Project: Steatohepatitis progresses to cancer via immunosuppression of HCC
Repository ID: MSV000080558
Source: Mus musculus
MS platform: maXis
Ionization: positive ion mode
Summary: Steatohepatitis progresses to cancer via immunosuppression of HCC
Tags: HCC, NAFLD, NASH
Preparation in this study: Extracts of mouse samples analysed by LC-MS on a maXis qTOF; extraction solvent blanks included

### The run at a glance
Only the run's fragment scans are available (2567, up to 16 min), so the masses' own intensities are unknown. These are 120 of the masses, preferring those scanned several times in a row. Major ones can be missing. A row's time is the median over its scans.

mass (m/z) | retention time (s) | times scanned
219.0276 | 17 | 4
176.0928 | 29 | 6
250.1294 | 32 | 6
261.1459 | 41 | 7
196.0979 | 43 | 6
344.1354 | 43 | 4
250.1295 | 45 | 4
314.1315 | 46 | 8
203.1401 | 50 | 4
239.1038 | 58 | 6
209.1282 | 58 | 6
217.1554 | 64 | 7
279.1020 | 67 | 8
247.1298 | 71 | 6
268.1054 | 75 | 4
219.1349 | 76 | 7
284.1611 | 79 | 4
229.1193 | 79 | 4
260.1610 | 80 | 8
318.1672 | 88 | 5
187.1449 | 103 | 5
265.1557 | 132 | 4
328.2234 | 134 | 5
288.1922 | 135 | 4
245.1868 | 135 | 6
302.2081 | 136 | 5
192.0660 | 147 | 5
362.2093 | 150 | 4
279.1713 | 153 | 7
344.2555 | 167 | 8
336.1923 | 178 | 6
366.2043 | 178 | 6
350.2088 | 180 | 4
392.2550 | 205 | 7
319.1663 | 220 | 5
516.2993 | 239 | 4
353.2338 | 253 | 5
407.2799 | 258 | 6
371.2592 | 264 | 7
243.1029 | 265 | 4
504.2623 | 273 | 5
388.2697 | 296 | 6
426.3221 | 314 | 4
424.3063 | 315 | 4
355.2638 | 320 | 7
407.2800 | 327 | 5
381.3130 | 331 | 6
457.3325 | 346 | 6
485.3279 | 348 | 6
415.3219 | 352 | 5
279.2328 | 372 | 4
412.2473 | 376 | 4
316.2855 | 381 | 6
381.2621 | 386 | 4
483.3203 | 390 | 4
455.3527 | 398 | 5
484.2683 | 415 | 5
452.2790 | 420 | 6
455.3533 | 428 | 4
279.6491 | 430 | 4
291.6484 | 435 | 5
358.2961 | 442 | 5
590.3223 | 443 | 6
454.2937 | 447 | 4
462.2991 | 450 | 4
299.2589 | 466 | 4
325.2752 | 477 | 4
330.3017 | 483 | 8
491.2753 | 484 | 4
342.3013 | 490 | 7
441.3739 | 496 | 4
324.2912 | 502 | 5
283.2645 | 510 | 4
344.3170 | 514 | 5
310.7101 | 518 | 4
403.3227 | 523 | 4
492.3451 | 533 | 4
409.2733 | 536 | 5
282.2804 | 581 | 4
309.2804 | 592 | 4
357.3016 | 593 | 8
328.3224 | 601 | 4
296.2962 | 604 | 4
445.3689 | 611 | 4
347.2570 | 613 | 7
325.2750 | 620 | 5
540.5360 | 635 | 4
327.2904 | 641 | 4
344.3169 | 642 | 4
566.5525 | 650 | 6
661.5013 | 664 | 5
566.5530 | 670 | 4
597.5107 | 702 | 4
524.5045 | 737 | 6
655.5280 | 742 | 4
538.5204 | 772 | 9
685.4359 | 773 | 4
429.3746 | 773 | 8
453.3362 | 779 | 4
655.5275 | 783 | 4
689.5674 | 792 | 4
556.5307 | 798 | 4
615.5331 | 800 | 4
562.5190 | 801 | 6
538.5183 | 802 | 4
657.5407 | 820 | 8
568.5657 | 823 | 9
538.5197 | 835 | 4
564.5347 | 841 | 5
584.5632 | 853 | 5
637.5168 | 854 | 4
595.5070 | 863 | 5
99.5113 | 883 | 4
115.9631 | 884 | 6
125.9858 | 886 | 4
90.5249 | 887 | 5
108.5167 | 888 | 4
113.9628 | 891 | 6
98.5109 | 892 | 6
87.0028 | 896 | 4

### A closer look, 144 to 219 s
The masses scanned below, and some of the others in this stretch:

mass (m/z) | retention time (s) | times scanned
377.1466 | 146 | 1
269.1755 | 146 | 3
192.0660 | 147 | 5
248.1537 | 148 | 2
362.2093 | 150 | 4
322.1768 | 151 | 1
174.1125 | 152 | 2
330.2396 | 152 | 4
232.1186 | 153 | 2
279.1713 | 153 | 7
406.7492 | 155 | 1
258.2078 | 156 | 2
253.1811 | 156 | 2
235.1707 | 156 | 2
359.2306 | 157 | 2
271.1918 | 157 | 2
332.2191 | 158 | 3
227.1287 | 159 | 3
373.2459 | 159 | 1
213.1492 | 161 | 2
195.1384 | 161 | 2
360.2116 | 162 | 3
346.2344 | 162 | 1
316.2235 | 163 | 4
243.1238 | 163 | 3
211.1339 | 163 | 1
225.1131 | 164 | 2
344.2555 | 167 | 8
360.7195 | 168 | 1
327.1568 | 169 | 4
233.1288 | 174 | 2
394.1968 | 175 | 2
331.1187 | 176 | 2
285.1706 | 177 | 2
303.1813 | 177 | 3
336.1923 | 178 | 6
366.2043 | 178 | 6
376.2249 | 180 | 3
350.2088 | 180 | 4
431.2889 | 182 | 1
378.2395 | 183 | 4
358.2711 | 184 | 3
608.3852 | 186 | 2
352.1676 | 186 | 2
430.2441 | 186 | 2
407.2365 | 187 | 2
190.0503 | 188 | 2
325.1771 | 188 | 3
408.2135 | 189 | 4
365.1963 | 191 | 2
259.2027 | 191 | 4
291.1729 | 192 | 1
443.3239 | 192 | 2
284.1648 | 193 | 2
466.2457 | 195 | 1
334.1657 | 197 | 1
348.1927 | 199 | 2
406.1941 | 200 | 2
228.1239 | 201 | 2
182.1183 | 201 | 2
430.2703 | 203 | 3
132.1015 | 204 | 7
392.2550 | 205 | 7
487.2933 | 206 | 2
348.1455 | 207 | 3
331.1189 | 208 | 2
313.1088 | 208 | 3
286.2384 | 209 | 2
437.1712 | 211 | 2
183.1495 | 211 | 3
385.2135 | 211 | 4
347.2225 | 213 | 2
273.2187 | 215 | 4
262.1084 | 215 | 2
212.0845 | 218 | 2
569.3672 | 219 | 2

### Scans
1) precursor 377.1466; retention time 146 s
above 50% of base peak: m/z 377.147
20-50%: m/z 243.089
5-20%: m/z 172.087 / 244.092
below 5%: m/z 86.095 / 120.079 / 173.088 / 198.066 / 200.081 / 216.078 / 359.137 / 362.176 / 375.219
Level 3: C17H20N4O6 | [M+H]+ | Riboflavin or isomer | Cc1cc2nc3c(=O)[nH]c(=O)nc-3n(CC(O)C(O)C(O)CO)c2cc1C. Belongs to Pteridines and derivatives.
Fragment ions:
377.147: C17H21N4O6+ (precursor)
359.137: C17H19N4O5+
200.081: C11H10N3O+
198.066: C11H8N3O+
172.087: C10H10N3+

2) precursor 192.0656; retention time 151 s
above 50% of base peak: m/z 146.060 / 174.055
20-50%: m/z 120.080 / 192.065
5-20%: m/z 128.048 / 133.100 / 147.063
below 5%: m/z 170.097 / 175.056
Ion C10H10NO3+, likely [M+H]+ of C10H9NO3; structure open. (p = 0.98).
Possible structures for C10H9NO3 [M+H]+ (probability):
(2-oxo-2,3-dihydro-1H-indol-3-yl)acetic acid, O=C(O)CC1C(O)=Nc2ccccc21, p=38%
not listed, p=62%
Fragment ions:
192.065: C10H10NO3+ (precursor)
174.055: C10H8NO2+
146.060: C9H8NO+
128.048: C9H6N+
120.080: C8H10N+

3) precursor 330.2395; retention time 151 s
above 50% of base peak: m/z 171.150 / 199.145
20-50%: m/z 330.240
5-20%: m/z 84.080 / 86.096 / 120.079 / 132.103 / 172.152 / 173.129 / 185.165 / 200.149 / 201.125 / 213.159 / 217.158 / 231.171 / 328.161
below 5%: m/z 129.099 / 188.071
Ion C16H32N3O4+, likely [M+H]+ of C16H31N3O4; structure open. (p = 0.98).
Possible structures for C16H31N3O4 [M+H]+ (probability):
Val-Val-Ile, CCC(C)C(NC(=O)C(NC(=O)C(N)C(C)C)C(C)C)C(=O)O, p=16%
Val-Val-Leu, CC(C)CC(NC(=O)C(NC(=O)C(N)C(C)C)C(C)C)C(=O)O, p=12%
not listed, p=72%
Fragment ions:
330.240: C16H32N3O4+ (precursor)
231.171: C11H23N2O3+
217.158: C15H21O+
213.159: C11H21N2O2+
201.125: C9H17N2O3+
199.145: C10H19N2O2+
185.165: C10H21N2O+
173.129: C8H17N2O2+
171.150: C9H19N2O+
132.103: C6H14NO2+
86.096: C5H12N+
84.080: C5H10N+

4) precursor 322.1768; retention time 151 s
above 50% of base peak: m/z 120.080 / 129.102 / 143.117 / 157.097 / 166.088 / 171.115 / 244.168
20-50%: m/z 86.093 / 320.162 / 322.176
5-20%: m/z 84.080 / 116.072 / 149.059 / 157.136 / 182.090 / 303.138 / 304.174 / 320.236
Ion C16H24N3O4+, likely [M+H]+ of C16H23N3O4; structure open. (p = 0.96).
Fragment ions:
322.176: C16H24N3O4+ (precursor)
171.115: C13H15+
157.097: C7H13N2O2+
149.059: C9H9O2+
143.117: C7H15N2O+
129.102: C6H13N2O+
120.080: C8H10N+
116.072: C5H10NO2+
84.080: C5H10N+

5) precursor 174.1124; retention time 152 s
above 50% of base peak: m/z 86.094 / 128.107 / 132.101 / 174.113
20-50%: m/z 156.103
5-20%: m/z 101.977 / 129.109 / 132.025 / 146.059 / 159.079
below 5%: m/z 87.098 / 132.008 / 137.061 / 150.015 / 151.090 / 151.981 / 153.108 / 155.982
[M+H]+ of N-acetyl-l-leucine (C8H15NO3); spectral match. CC(=O)NC(CC(C)C)C(=O)O Stereochemistry is not determined. Compound class: Organic acids and derivatives > Carboxylic acids and derivatives.
Fragment ions:
174.113: C8H16NO3+ (precursor)
132.101: C6H14NO2+
128.107: C7H14NO+

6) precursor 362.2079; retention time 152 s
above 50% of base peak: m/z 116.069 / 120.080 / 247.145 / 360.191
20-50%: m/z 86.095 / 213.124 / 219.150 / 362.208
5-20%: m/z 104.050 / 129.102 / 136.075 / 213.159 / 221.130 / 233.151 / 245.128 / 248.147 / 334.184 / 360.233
Ion C19H28N3O4+, likely [M+H]+ of C19H27N3O4; structure open. (p = 0.93). Class: Carboxylic acids and derivatives.
Possible structures for C19H27N3O4 [M+H]+ (probability):
Phe-Val-Pro, CC(C)C(NC(=O)C(N)Cc1ccccc1)C(=O)N1CCCC1C(=O)O, p=11%
Val-Phe-Pro, CC(C)C(N)C(=O)NC(Cc1ccccc1)C(=O)N1CCCC1C(=O)O, p=5%
not listed, p=84%
Fragment ions:
362.208: C19H28N3O4+ (precursor)
247.145: C14H19N2O2+
245.128: C14H17N2O2+
233.151: C10H21N2O4+
221.130: C12H17N2O2+
219.150: C13H19N2O+
213.159: C11H21N2O2+
213.124: C10H17N2O3+
136.075: C8H10NO+
129.102: C6H13N2O+
120.080: C8H10N+
104.050: C7H6N+

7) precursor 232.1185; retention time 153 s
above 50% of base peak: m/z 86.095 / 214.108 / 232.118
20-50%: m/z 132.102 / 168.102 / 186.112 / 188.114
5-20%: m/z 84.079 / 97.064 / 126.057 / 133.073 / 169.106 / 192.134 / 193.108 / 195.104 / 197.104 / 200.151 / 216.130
Ion C10H18NO5+, likely [M+H]+ of C10H17NO5; structure open. (p = 0.95). Class: Carboxylic acids and derivatives.
Possible structures for C10H17NO5 [M+H]+ (probability):
N-succinyl-leucine, CC(C)CC(NC(=O)CCC(=O)O)C(=O)O, p=43%
2-(3-carboxypropanoylamino)-3-methylpentanoic acid, CCC(C)C(NC(=O)CCC(=O)O)C(=O)O, p=9%
not listed, p=48%
Fragment ions:
232.118: C10H18NO5+ (precursor)
214.108: C10H16NO4+
193.108: C8H17O5+
186.112: C9H16NO3+
168.102: C9H14NO2+
132.102: C6H14NO2+
97.064: C6H9O+
84.079: C5H10N+

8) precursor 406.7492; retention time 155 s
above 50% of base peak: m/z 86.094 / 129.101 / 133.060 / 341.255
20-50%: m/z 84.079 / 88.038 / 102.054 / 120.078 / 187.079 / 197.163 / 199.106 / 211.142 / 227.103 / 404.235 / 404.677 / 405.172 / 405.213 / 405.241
Fragments with one fitting formula: 102.054 C4H8NO2+, 88.038 C3H6NO2+.

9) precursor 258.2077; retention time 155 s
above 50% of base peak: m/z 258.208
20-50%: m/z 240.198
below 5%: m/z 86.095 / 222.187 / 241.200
Ion C14H28NO3+, likely [M+H]+ of C14H27NO3; structure open. (p = 0.93).
Possible structures for C14H27NO3 [M+H]+ (probability):
CC1NC(CCCCCCCC(=O)O)CCC1O, p=21%
not listed, p=79%
Fragment ions:
258.208: C14H28NO3+ (precursor)
240.198: C14H26NO2+
222.187: C14H24NO+
86.095: C5H12N+

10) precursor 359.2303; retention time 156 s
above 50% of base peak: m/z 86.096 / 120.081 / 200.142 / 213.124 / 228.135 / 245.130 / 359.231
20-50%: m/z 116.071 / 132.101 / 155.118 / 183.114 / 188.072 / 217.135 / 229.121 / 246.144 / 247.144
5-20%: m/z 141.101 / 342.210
Ion C16H31N4O5+, likely [M+H]+ of C16H30N4O5; structure open. (p = 0.93).
Fragment ions:
359.231: C16H31N4O5+ (precursor)
247.144: C14H19N2O2+
246.144: C10H20N3O4+
245.130: C14H17N2O2+
217.135: C13H17N2O+
213.124: C10H17N2O3+
200.142: C14H18N+
188.072: C11H10NO2+
155.118: C8H15N2O+
120.081: C8H10N+
116.071: C5H10NO2+
86.096: C5H12N+

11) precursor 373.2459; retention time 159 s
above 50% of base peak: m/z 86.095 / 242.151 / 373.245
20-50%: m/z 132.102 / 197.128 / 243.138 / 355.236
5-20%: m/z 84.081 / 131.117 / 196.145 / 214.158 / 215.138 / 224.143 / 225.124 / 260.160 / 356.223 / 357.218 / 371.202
Ion C17H33N4O5+, likely [M+H]+ of C17H32N4O5; structure open. (p = 0.95).
Fragment ions:
373.245: C17H33N4O5+ (precursor)
355.236: C17H31N4O4+
260.160: C11H22N3O4+
225.124: C11H17N2O3+
224.143: C16H18N+
215.138: C10H19N2O3+
214.158: C15H20N+
197.128: C10H17N2O2+
132.102: C6H14NO2+
131.117: C6H15N2O+
86.095: C5H12N+
84.081: C5H10N+

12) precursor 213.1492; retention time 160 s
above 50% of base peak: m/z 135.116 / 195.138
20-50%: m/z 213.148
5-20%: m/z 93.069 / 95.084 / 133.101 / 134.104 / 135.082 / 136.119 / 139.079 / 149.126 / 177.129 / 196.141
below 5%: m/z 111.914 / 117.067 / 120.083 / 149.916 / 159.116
Ion C12H21O3+, likely [M+H]+ of C12H20O3; structure open. (p = 0.93).
Possible structures for C12H20O3 [M+H]+ (probability):
cucurbic acid, CCC=CCC1C(O)CCC1CC(=O)O, p=49%
CCC=CCC1CCC(O)C1CC(=O)O, p=4%
CCCCCC12OC(=O)CC1CCC2O, p=3%
not listed, p=44%
Fragment ions:
213.148: C12H21O3+ (precursor)
195.138: C12H19O2+
177.129: C12H17O+
135.116: C10H15+
133.101: C10H13+
93.069: C7H9+

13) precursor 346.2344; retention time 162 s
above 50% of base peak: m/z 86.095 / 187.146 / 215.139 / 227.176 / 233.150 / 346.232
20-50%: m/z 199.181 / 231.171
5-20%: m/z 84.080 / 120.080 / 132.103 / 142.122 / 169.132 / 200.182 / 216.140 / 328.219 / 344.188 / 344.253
Ion C16H32N3O5+, likely [M+H]+ of C16H31N3O5; structure open. (p = 0.94).
Fragment ions:
346.232: C16H32N3O5+ (precursor)
233.150: C10H21N2O4+
231.171: C11H23N2O3+
227.176: C12H23N2O2+
215.139: C10H19N2O3+
199.181: C11H23N2O+
169.132: C9H17N2O+
142.122: C8H16NO+
132.103: C6H14NO2+
120.080: C8H10N+
84.080: C5H10N+

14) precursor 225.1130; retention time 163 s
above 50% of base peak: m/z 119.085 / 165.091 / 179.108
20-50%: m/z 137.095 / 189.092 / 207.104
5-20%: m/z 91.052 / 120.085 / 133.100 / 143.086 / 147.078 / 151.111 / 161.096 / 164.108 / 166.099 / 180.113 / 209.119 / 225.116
Composition C12H17O4+; not identified further. (p = 1.00).
Fragment ions:
189.092: C12H13O2+
179.108: C11H15O2+
165.091: C10H13O2+
161.096: C11H13O+
151.111: C10H15O+
143.086: C11H11+
137.095: C9H13O+
133.100: C10H13+
119.085: C9H11+

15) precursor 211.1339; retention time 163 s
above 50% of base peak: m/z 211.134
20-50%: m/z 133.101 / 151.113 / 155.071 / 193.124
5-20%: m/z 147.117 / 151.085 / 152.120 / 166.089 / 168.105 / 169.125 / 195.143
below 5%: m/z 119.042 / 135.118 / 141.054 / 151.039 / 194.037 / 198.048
Composition C12H19O3+; not identified further. (p = 1.00).
Possible structures for C12H18O3 [M+H]+ (probability):
Jasmonic acid, CCC=CCC1C(=O)CCC1CC(=O)O, p=7%
CC1CC2=C(C1)C(CC(=O)O)OC(C)C2, p=3%
not listed, p=90%
Fragment ions:
211.134: C12H19O3+ (precursor)
193.124: C12H17O2+
155.071: C8H11O3+
151.113: C10H15O+
147.117: C11H15+
141.054: C7H9O3+
135.118: C10H15+
133.101: C10H13+

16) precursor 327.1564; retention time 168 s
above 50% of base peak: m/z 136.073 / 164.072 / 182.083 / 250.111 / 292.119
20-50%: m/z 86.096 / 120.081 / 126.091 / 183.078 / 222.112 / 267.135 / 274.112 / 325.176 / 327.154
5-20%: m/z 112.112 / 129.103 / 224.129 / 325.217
Composition C15H23N2O6+; not identified further. (p = 0.99).
Fragment ions:
327.154: C15H23N2O6+ (precursor)
292.119: C15H18NO5+
267.135: C13H19N2O4+
224.129: C12H18NO3+
222.112: C12H16NO3+
129.103: C6H13N2O+
126.091: C7H12NO+
120.081: C8H10N+
112.112: C7H14N+
86.096: C5H12N+

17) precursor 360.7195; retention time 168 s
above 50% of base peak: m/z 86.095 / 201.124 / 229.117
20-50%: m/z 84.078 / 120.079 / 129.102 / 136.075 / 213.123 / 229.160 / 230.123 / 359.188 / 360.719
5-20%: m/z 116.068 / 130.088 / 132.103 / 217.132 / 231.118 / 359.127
Fragments with one fitting formula: 132.103 C6H14NO2+, 86.095 C5H12N+.

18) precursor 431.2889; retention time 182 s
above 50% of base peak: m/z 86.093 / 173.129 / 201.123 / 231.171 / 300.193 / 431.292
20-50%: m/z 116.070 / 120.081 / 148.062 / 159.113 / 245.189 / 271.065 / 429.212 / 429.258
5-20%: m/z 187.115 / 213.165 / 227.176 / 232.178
Fragments with one fitting formula: 120.081 C8H10N+, 116.070 C5H10NO2+.

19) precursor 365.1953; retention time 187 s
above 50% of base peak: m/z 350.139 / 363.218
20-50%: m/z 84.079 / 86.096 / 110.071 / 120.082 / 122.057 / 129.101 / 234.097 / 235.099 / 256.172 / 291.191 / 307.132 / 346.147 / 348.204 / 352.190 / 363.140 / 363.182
Fragments with one fitting formula: 120.082 C8H10N+, 86.096 C5H12N+.

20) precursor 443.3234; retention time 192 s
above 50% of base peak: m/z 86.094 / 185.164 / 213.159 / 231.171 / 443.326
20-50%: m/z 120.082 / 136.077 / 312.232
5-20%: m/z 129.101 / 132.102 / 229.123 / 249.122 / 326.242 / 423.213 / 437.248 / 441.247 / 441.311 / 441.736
Ion C22H43N4O5+, likely [M+H]+ of C22H42N4O5; structure open. (p = 0.92).
Fragment ions:
443.326: C22H43N4O5+ (precursor)
326.242: C17H32N3O3+
312.232: C21H30NO+
231.171: C11H23N2O3+
229.123: C15H17O2+
213.159: C11H21N2O2+
185.164: C10H21N2O+
136.077: C8H10NO+
132.102: C6H14NO2+
129.101: C6H13N2O+

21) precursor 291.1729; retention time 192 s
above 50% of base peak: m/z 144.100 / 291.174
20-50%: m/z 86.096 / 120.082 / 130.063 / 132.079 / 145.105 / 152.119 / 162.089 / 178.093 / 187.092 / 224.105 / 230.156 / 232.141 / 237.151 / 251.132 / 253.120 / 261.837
Fragments with one fitting formula: 86.096 C5H12N+.

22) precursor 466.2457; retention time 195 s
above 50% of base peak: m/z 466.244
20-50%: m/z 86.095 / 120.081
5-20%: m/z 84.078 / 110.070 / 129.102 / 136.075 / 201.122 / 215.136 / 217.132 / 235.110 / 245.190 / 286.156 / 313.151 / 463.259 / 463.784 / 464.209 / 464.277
Fragments with one fitting formula: 120.081 C8H10N+.

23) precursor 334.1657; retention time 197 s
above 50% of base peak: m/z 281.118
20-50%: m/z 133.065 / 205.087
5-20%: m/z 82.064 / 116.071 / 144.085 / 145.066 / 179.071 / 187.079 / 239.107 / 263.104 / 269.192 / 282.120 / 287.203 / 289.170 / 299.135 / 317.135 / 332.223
Composition C18H24NO5+; not identified further. (p = 0.98).
Fragment ions:
317.135: C18H21O5+
281.118: C18H17O3+
239.107: C16H15O2+
205.087: C12H13O3+
179.071: C10H11O3+
145.066: C10H9O+
133.065: C9H9O+
116.071: C5H10NO2+
82.064: C5H8N+

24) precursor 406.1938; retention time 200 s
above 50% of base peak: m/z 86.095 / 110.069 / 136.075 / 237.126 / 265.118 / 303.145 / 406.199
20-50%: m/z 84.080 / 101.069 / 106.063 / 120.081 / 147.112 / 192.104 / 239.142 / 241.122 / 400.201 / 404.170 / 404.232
Fragments with one fitting formula: 120.081 C8H10N+, 84.080 C5H10N+.

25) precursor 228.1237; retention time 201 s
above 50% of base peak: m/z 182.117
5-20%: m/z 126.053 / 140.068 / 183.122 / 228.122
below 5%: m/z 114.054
Ion C11H18NO4+, likely [M+H]+ of C11H17NO4; structure open. (p = 0.98). Class: Carboxylic acids and derivatives.
Possible structures for C11H17NO4 [M+H]+ (probability):
2-(2,6-dioxopiperidin-1-yl)-4-methylpentanoic acid, CC(C)CC(C(=O)O)N1C(=O)CCCC1=O, p=14%
2-(2,6-dioxopiperidin-1-yl)-3-methylpentanoic acid, CCC(C)C(C(=O)O)N1C(=O)CCCC1=O, p=14%
2-(2,6-dioxopiperidin-1-yl)hexanoic acid, CCCCC(C(=O)O)N1C(=O)CCCC1=O, p=8%
not listed, p=64%
Fragment ions:
228.122: C11H18NO4+ (precursor)
182.117: C10H16NO2+
126.053: C6H8NO2+
114.054: C5H8NO2+

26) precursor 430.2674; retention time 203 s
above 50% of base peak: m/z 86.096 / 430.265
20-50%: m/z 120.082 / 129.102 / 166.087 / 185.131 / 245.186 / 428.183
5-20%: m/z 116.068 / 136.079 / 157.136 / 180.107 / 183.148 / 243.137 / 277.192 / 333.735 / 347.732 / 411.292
Fragments with one fitting formula: 86.096 C5H12N+.

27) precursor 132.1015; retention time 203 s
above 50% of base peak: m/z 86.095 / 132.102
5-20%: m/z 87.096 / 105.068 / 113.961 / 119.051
Ion C6H14NO2+, likely [M+H]+ of C6H13NO2; structure open. (p = 0.93). Class: Carboxylic acids and derivatives.
Possible structures for C6H13NO2 [M+H]+ (probability):
Leucine, CC(C)CC(N)C(=O)O, p=30%
not listed, p=70%
Fragment ions:
132.102: C6H14NO2+ (precursor)
86.095: C5H12N+

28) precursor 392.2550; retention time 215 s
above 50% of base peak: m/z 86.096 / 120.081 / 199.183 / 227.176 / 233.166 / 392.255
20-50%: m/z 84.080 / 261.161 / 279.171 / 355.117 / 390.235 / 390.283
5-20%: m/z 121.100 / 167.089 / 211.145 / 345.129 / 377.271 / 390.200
Best ion formula, uncertain: C21H34N3O4+. (p = 0.82).
Possible structures for C21H33N3O4 [M+H]+ (probability):
Ile-Phe-Ile, CCC(C)C(N)C(=O)NC(Cc1ccccc1)C(=O)NC(C(=O)O)C(C)CC, p=7%
Ile-Phe-Leu, CCC(C)C(N)C(=O)NC(Cc1ccccc1)C(=O)NC(CC(C)C)C(=O)O, p=6%
Phe-Leu-Ile, CCC(C)C(NC(=O)C(CC(C)C)NC(=O)C(N)Cc1ccccc1)C(=O)O, p=5%
Leu-Phe-Ile, CCC(C)C(NC(=O)C(Cc1ccccc1)NC(=O)C(N)CC(C)C)C(=O)O, p=5%
Ile-Ile-Phe, CCC(C)C(N)C(=O)NC(C(=O)NC(Cc1ccccc1)C(=O)O)C(C)CC, p=4%
not listed, p=73%
Fragment ions:
392.255: C21H34N3O4+ (precursor)
279.171: C15H23N2O3+
261.161: C15H21N2O2+
233.166: C14H21N2O+
227.176: C12H23N2O2+
211.145: C11H19N2O2+
121.100: C9H13+
120.081: C8H10N+
86.096: C5H12N+
84.080: C5H10N+

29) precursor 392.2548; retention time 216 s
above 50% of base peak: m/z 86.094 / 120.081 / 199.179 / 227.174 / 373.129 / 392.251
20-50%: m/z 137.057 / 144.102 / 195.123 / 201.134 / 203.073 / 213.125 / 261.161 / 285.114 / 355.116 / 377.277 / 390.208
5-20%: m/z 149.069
Best ion formula, uncertain: C21H34N3O4+. (p = 0.57).
Possible structures for C21H33N3O4 [M+H]+ (probability):
Leu-Leu-Phe, CC(C)CC(N)C(=O)NC(CC(C)C)C(=O)NC(Cc1ccccc1)C(=O)O, p=14%
Leu-Phe-Leu, CC(C)CC(N)C(=O)NC(Cc1ccccc1)C(=O)NC(CC(C)C)C(=O)O, p=6%
Ile-Phe-Leu, CCC(C)C(N)C(=O)NC(Cc1ccccc1)C(=O)NC(CC(C)C)C(=O)O, p=5%
Leu-Ile-Phe, CCC(C)C(NC(=O)C(N)CC(C)C)C(=O)NC(Cc1ccccc1)C(=O)O, p=3%
not listed, p=72%
Fragment ions:
392.251: C21H34N3O4+ (precursor)
261.161: C15H21N2O2+
227.174: C12H23N2O2+
213.125: C10H17N2O3+
199.179: C11H23N2O+
144.102: C7H14NO2+
120.081: C8H10N+

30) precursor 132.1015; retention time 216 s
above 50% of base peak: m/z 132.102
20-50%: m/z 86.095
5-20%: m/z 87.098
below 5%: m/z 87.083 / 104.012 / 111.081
Ion C6H14NO2+, likely [M+H]+ of C6H13NO2; structure open. (p = 0.90). Class: Carboxylic acids and derivatives.
Possible structures for C6H13NO2 [M+H]+ (probability):
Leucine, CC(C)CC(N)C(=O)O, p=33%
not listed, p=67%
Fragment ions:
132.102: C6H14NO2+ (precursor)
86.095: C5H12N+

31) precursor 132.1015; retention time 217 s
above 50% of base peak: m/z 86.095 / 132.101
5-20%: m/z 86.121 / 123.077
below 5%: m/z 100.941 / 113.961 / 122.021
Ion C6H14NO2+, likely [M+H]+ of C6H13NO2; structure open. (p = 0.99). Class: Carboxylic acids and derivatives.
Possible structures for C6H13NO2 [M+H]+ (probability):
Isoleucine, CCC(C)C(N)C(=O)O, p=21%
Leucine, CC(C)CC(N)C(=O)O, p=5%
not listed, p=74%
Fragment ions:
132.101: C6H14NO2+ (precursor)
86.095: C5H12N+

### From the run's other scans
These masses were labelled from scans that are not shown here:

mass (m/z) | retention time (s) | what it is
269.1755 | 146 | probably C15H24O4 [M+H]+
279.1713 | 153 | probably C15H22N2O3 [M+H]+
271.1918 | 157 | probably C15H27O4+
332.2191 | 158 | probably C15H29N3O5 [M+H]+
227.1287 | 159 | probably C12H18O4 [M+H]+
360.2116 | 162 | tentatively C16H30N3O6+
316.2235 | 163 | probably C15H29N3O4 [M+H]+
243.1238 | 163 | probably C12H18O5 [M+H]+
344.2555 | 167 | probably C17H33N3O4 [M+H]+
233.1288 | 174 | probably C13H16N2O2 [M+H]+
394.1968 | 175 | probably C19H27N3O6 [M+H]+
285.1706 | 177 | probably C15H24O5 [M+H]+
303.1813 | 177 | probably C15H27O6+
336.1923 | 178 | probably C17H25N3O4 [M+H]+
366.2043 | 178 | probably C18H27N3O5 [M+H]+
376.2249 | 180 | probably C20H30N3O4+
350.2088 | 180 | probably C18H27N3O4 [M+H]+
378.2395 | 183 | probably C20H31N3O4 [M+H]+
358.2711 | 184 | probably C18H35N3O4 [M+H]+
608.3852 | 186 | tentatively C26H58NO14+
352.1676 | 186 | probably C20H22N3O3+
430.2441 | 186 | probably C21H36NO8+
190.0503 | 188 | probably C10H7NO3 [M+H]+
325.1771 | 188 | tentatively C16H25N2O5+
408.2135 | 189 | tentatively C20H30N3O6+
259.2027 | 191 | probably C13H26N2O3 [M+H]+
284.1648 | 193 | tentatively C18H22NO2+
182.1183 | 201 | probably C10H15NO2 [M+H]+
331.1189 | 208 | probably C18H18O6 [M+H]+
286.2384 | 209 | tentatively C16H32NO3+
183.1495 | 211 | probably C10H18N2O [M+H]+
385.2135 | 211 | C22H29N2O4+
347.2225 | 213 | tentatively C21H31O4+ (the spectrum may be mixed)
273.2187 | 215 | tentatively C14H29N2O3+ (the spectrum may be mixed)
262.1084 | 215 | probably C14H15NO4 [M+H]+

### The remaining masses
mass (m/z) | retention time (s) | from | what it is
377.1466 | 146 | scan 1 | tentatively Riboflavin or an isomer, C17H20N4O6 [M+H]+
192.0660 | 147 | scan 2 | probably C10H9NO3 [M+H]+
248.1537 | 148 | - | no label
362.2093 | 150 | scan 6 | probably C19H27N3O4 [M+H]+
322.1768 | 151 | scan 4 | probably C16H23N3O4 [M+H]+
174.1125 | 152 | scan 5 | putatively N-acetyl-l-leucine or an isomer, C8H15NO3 [M+H]+
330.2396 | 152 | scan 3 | probably C16H31N3O4 [M+H]+
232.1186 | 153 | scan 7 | probably C10H17NO5 [M+H]+
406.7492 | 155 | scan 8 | no label
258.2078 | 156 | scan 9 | probably C14H27NO3 [M+H]+
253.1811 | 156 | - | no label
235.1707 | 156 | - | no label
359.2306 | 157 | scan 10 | probably C16H30N4O5 [M+H]+
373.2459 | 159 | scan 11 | probably C17H32N4O5 [M+H]+
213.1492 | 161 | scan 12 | probably C12H20O3 [M+H]+
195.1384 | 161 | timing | probably [M+H-H2O]+ of the molecule that gives 213.1492 (C12H20O3)
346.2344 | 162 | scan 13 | probably C16H31N3O5 [M+H]+
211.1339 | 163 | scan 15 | C12H19O3+
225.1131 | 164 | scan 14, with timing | probably [M+H-H2O]+ of the molecule that gives 243.1238 (C12H18O5)
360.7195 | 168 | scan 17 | no label
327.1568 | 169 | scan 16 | C15H23N2O6+
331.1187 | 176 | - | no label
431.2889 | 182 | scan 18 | no label
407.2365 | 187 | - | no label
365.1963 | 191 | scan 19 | no label
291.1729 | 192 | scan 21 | no label
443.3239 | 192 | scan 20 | probably C22H42N4O5 [M+H]+
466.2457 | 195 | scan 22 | no label
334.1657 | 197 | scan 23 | C18H24NO5+
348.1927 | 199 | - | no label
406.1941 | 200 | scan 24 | no label
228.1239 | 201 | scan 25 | probably C11H17NO4 [M+H]+
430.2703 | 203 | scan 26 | no label
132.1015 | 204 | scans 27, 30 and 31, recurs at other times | probably C6H13NO2 [M+H]+ (perhaps background, or a peak's tail)
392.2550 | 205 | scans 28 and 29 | tentatively C21H34N3O4+
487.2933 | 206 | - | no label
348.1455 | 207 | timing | probably [M+NH4]+ of the molecule that gives 331.1189 (C18H18O6)
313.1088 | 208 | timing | probably [M+H-H2O]+ of the molecule that gives 331.1189 (C18H18O6)
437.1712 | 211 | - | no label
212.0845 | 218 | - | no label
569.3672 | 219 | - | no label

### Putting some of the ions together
- At 161 s, 2 masses probably come from one molecule, C12H20O3: 213.1492 [M+H]+ and 195.1384 [M+H-H2O]+.
- At 163 s, 2 masses probably come from one molecule, C12H18O5: 243.1238 [M+H]+ and 225.1131 [M+H-H2O]+.
- At 208 s, 3 masses probably come from one molecule, C18H18O6: 331.1189 [M+H]+, 348.1455 [M+NH4]+ and 313.1088 [M+H-H2O]+.